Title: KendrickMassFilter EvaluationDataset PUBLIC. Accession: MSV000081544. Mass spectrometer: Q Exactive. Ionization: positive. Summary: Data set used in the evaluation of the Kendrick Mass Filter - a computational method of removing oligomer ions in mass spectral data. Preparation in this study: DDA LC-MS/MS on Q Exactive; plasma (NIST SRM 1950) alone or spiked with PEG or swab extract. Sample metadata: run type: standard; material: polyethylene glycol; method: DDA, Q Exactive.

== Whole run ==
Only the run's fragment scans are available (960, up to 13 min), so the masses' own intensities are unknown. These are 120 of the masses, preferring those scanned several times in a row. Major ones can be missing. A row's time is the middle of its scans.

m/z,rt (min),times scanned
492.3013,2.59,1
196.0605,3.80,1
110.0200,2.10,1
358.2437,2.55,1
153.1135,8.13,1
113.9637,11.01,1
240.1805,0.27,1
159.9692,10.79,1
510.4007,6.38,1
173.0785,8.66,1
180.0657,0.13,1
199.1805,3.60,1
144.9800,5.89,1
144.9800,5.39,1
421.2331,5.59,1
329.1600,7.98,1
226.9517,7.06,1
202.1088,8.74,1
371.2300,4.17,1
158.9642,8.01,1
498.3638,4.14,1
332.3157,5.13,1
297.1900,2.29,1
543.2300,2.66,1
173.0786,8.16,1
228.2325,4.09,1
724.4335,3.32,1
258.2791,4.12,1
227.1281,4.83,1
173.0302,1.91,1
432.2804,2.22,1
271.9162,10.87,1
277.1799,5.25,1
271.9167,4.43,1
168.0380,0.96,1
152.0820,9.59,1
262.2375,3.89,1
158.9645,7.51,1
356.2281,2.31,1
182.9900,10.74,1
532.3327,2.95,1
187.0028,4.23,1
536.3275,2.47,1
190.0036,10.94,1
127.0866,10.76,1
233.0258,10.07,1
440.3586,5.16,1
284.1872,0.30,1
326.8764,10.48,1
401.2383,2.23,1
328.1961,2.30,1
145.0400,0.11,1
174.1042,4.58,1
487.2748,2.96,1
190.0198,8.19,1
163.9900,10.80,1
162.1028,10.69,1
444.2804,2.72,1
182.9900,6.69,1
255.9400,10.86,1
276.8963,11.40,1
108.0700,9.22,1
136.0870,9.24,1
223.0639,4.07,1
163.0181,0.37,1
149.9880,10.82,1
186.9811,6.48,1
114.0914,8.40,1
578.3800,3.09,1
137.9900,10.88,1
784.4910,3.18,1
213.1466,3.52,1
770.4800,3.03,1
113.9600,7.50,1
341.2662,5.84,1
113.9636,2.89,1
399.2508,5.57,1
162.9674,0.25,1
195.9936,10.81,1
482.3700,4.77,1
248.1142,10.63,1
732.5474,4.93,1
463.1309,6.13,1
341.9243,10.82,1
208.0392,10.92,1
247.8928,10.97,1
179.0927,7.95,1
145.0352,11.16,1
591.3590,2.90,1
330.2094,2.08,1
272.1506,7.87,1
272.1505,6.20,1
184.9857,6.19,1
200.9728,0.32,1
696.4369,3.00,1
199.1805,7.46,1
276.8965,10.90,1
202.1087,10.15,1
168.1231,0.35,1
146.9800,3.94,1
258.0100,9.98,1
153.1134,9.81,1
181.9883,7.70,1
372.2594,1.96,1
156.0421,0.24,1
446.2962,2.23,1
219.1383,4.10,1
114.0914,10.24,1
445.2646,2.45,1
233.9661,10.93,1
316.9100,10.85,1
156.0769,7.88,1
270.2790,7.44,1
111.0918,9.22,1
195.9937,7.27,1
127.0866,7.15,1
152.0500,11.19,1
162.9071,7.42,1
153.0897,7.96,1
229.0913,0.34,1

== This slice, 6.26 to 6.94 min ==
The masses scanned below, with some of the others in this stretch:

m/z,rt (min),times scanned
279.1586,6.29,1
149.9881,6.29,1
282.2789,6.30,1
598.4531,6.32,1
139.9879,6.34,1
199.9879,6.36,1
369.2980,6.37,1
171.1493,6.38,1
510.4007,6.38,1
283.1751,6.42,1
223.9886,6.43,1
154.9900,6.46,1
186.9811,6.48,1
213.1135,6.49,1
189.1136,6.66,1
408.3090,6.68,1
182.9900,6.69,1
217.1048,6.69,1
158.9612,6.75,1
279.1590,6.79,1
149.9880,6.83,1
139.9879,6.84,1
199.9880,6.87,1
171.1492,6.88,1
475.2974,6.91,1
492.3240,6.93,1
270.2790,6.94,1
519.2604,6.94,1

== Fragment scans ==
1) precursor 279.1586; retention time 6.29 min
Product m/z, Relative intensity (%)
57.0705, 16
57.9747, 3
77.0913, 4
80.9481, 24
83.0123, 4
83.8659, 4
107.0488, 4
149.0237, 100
Low-mass fragments fit 57.0705 C4H9+. Ranked ion formulas (unconfirmed): C16H23O4+, score 0.48.

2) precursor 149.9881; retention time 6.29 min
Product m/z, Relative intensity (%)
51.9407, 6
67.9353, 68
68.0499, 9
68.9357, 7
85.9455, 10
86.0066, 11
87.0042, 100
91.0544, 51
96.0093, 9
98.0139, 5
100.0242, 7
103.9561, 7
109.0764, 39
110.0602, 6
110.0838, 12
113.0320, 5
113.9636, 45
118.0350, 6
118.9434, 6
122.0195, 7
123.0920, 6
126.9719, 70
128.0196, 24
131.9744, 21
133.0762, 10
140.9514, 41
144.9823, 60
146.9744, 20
No annotation.

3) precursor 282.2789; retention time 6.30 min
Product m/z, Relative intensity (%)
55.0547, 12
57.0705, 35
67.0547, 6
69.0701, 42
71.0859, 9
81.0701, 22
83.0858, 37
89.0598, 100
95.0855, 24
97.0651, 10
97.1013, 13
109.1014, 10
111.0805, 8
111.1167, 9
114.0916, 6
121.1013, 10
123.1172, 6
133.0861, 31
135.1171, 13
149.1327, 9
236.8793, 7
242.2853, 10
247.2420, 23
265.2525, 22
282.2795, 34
Ion formula C18H36NO+; adduct and structure open.
Assigned peaks:
  282.2795 C18H36NO+ precursor
  265.2525 C18H33O+ loss of NH3
  247.2420 C18H31+ loss of H2O + NH3
  149.1327 C11H17+
  135.1171 C10H15+
  123.1172 C9H15+
  121.1013 C9H13+
  114.0916 C6H12NO+
  111.1167 C8H15+
  111.0805 C7H11O+
  109.1014 C8H13+
  97.1013 C7H13+
  97.0651 C6H9O+
  95.0855 C7H11+
  83.0858 C6H11+
  81.0701 C6H9+
  71.0859 C5H11+
  69.0701 C5H9+
  67.0547 C5H7+
  57.0705 C4H9+
  55.0547 C4H7+

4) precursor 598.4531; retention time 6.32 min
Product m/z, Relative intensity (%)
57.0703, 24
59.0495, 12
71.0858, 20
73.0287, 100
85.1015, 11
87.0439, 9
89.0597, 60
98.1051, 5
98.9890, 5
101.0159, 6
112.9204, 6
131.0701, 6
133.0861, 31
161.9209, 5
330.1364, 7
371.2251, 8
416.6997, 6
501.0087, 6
Ion formula probably C30H64NO10+.
Assigned peaks:
  133.0861 C6H13O3+
  131.0701 C6H11O3+
  89.0597 C4H9O2+
  87.0439 C4H7O2+
  85.1015 C6H13+
  73.0287 C3H5O2+
  71.0858 C5H11+
  59.0495 C3H7O+
  57.0703 C4H9+
Possible structures for C30H60O10 [M+NH4]+ (probability):
  0.16 CCCCCCCCCCCCCC(=O)OCCOCCOCCOCCOCCOCCOCCOCCO
  0.03 CCCCCCCCCCCCOCCOCCOCCOCCOCCOCCOCCOCCOC(C)=O
  0.81 something else

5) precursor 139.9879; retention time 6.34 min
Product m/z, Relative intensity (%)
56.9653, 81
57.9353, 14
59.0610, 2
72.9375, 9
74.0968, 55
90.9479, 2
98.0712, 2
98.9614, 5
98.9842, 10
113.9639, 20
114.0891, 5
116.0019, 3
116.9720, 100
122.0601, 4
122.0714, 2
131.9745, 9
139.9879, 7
Likely inorganic or metal-containing ion.

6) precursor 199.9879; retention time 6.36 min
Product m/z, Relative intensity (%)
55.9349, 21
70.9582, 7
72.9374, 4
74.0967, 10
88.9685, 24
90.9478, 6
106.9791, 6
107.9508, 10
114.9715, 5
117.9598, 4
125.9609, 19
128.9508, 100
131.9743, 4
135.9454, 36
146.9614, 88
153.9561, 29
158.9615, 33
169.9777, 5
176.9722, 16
Likely inorganic or metal-containing ion.

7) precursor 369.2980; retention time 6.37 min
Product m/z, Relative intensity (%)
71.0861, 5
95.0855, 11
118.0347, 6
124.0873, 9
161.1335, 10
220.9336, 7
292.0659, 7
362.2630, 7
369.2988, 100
Ion formula C20H42NaO4+; adduct and structure open. This ion alone may not settle the call.

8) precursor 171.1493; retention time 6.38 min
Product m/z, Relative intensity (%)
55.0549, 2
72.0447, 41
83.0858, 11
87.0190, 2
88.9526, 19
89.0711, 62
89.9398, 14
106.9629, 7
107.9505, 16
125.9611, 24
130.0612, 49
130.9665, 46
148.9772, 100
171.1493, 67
Ion formula C9H19N2O+; adduct and structure open. This scan alone may not settle the call. Some main peaks are unassigned, so the spectrum may be mixed.

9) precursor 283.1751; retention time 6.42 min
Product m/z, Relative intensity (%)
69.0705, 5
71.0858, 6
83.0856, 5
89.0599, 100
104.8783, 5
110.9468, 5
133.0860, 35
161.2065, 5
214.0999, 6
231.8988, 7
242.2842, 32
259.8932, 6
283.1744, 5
[M+H]+ of C12H26O7; probably Hexaethylene glycol, OCCOCCOCCOCCOCCOCCO or a near isomer.
Assigned peaks:
  283.1744 C12H27O7+ precursor
  133.0860 C6H13O3+
  89.0599 C4H9O2+
  83.0856 C6H11+
  71.0858 C5H11+
  69.0705 C5H9+
Possible structures for C12H26O7 [M+H]+ (probability):
  0.45 Hexaethylene glycol, OCCOCCOCCOCCOCCOCCO
  0.55 something else

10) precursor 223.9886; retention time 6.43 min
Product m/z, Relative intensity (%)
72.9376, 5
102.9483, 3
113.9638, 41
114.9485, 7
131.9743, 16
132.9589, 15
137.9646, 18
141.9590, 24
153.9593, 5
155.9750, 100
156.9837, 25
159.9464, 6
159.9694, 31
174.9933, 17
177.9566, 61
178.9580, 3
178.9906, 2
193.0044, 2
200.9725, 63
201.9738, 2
Likely inorganic or metal-containing ion.

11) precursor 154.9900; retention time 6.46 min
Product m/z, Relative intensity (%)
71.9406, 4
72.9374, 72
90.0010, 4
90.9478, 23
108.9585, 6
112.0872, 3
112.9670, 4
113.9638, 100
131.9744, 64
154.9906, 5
Likely inorganic or metal-containing ion.

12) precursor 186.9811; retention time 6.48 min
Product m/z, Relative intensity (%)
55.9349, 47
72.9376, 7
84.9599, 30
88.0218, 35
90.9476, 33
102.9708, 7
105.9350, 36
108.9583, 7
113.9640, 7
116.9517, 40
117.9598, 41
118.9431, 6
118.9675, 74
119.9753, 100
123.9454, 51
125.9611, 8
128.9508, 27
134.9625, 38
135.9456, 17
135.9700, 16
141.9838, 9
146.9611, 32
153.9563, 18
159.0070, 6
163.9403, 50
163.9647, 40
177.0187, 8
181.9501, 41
Likely inorganic or metal-containing ion.

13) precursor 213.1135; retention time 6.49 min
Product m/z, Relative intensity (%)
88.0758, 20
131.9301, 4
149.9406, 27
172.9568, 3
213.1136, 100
Ion formula probably C12H13N4+. This ion alone may not settle the call.

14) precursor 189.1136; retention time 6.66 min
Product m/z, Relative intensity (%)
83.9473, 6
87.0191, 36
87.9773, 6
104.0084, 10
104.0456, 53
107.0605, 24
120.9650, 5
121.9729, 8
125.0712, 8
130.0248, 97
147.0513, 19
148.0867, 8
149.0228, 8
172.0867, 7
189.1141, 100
Ion formula probably C10H13N4+. Some main peaks are unassigned, so the spectrum may be mixed.

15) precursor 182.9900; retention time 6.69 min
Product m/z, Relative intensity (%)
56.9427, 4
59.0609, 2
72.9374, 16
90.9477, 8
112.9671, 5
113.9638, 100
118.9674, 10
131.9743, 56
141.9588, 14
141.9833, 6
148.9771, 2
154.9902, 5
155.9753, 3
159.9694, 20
Likely inorganic or metal-containing ion.

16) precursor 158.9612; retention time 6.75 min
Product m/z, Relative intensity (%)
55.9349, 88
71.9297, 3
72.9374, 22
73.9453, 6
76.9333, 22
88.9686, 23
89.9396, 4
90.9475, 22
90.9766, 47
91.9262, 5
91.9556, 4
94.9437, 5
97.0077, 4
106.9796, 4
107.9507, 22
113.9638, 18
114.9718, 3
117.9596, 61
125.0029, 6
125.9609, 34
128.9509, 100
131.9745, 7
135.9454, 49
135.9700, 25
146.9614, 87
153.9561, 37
Likely inorganic or metal-containing ion.

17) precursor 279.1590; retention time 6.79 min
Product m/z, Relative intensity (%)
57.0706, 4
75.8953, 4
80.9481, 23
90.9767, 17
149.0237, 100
C16H23O4+; most likely C16H22O4 as [M+H]+. No structure assigned.
Assigned peaks:
  149.0237 C8H5O3+
  57.0706 C4H9+
Possible structures for C16H22O4 [M+H]+ (probability):
  0.28 Dibutyl phthalate, CCCCOC(=O)c1ccccc1C(=O)OCCCC
  0.07 O=C1CCC2(CC1)OOC1(O2)C2CC3CC(C2)CC1C3
  0.06 Diisobutyl phthalate, CC(C)COC(=O)c1ccccc1C(=O)OCC(C)C
  0.59 something else

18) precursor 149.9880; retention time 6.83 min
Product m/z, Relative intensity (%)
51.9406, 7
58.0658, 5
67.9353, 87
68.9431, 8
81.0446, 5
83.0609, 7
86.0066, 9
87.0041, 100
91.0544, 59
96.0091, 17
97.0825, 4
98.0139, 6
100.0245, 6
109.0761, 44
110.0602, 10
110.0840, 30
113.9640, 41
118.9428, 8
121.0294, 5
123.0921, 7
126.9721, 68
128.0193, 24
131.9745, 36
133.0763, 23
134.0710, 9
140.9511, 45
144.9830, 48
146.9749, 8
No confident match or formula.

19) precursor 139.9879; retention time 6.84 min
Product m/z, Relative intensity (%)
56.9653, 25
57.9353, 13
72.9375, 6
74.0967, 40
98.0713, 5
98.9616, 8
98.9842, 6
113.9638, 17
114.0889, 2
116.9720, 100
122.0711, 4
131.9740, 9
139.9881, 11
Likely inorganic or metal-containing ion.

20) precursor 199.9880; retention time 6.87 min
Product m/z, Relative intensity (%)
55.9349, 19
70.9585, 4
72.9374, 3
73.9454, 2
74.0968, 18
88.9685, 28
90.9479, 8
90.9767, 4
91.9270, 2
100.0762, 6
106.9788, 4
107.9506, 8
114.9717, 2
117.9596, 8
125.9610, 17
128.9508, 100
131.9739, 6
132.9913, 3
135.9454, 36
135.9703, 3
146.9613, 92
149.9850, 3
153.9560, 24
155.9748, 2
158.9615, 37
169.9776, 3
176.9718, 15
Likely inorganic or metal-containing ion.

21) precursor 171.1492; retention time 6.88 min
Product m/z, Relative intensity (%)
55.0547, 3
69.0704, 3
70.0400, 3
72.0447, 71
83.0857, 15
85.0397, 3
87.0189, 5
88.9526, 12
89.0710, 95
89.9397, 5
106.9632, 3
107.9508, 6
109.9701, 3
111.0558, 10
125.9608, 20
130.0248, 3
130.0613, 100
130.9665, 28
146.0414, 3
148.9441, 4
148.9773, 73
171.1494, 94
Likely 3-Cyclohexyl-1,1-dimethylurea, CN(C)C(=O)NC1CCCCC1 (C9H18N2O, [M+H]+).

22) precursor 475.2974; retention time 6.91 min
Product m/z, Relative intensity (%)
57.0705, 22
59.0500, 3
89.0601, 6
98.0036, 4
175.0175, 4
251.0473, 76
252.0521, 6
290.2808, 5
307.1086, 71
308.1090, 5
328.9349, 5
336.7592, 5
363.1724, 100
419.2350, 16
Tentatively bis(2,4-ditert-butylphenyl) hydrogen phosphate, CC(C)(C)c1ccc(OP(=O)(O)Oc2ccc(C(C)(C)C)cc2C(C)(C)C)c(C(C)(C)C)c1 (C28H43O4P, [M+H]+).
Assigned peaks:
  419.2350 C24H36O4P+ loss of C4H8
  363.1724 C20H28O4P+
  251.0473 C12H12O4P+
  57.0705 C4H9+
Possible structures for C28H43O4P [M+H]+ (probability):
  0.58 bis(2,4-ditert-butylphenyl) hydrogen phosphate, CC(C)(C)c1ccc(OP(=O)(O)Oc2ccc(C(C)(C)C)cc2C(C)(C)C)c(C(C)(C)C)c1
  0.42 something else

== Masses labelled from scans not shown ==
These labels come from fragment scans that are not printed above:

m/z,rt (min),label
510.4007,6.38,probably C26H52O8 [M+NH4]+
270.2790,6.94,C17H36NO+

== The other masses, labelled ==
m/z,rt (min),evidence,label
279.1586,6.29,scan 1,no label
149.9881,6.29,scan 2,no label
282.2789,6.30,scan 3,C18H36NO+
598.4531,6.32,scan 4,tentatively C30H64NO10+
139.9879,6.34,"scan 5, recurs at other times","probably an inorganic or metal-containing ion (perhaps background, or a peak's tail)"
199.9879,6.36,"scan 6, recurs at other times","probably an inorganic or metal-containing ion (perhaps background, or a peak's tail)"
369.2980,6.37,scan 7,probably C20H42NaO4+
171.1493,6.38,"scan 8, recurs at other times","probably C9H19N2O+ (the spectrum may be mixed) (perhaps background, or a peak's tail)"
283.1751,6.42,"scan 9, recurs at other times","likely Hexaethylene glycol or an isomer, C12H26O7 [M+H]+, usually a lab contaminant (perhaps background, or a peak's tail)"
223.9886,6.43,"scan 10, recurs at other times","probably an inorganic or metal-containing ion (perhaps background, or a peak's tail)"
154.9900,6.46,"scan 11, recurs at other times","probably an inorganic or metal-containing ion (perhaps background, or a peak's tail)"
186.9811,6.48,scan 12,probably an inorganic or metal-containing ion
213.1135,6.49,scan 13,tentatively C12H13N4+
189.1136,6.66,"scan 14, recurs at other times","tentatively C10H13N4+ (the spectrum may be mixed) (perhaps background, or a peak's tail)"
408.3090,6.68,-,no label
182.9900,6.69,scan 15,probably an inorganic or metal-containing ion
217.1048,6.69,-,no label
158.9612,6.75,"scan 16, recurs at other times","probably an inorganic or metal-containing ion (perhaps background, or a peak's tail)"
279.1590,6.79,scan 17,probably C16H22O4 [M+H]+
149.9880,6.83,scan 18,no label
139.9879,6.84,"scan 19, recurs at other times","probably an inorganic or metal-containing ion (perhaps background, or a peak's tail)"
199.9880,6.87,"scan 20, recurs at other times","probably an inorganic or metal-containing ion (perhaps background, or a peak's tail)"
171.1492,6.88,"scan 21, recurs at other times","likely 3-Cyclohexyl-1,1-dimethylurea, C9H18N2O [M+H]+ (perhaps background, or a peak's tail)"
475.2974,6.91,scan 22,"tentatively bis(2,4-ditert-butylphenyl) hydrogen phosphate, C28H43O4P [M+H]+, usually a lab contaminant"
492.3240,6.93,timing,"probably [M+NH4]+ of the molecule that gives 475.2974 (C28H43O4P), usually a lab contaminant"
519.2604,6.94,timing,"probably [M+2Na-H]+ of the molecule that gives 475.2974 (C28H43O4P), usually a lab contaminant"

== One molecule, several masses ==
- At 6.91 min, 3 masses probably come from one molecule, tentatively bis(2,4-ditert-butylphenyl) hydrogen phosphate (C28H43O4P), usually a lab contaminant: 475.2974 [M+H]+, 492.3240 [M+NH4]+ and 519.2604 [M+2Na-H]+.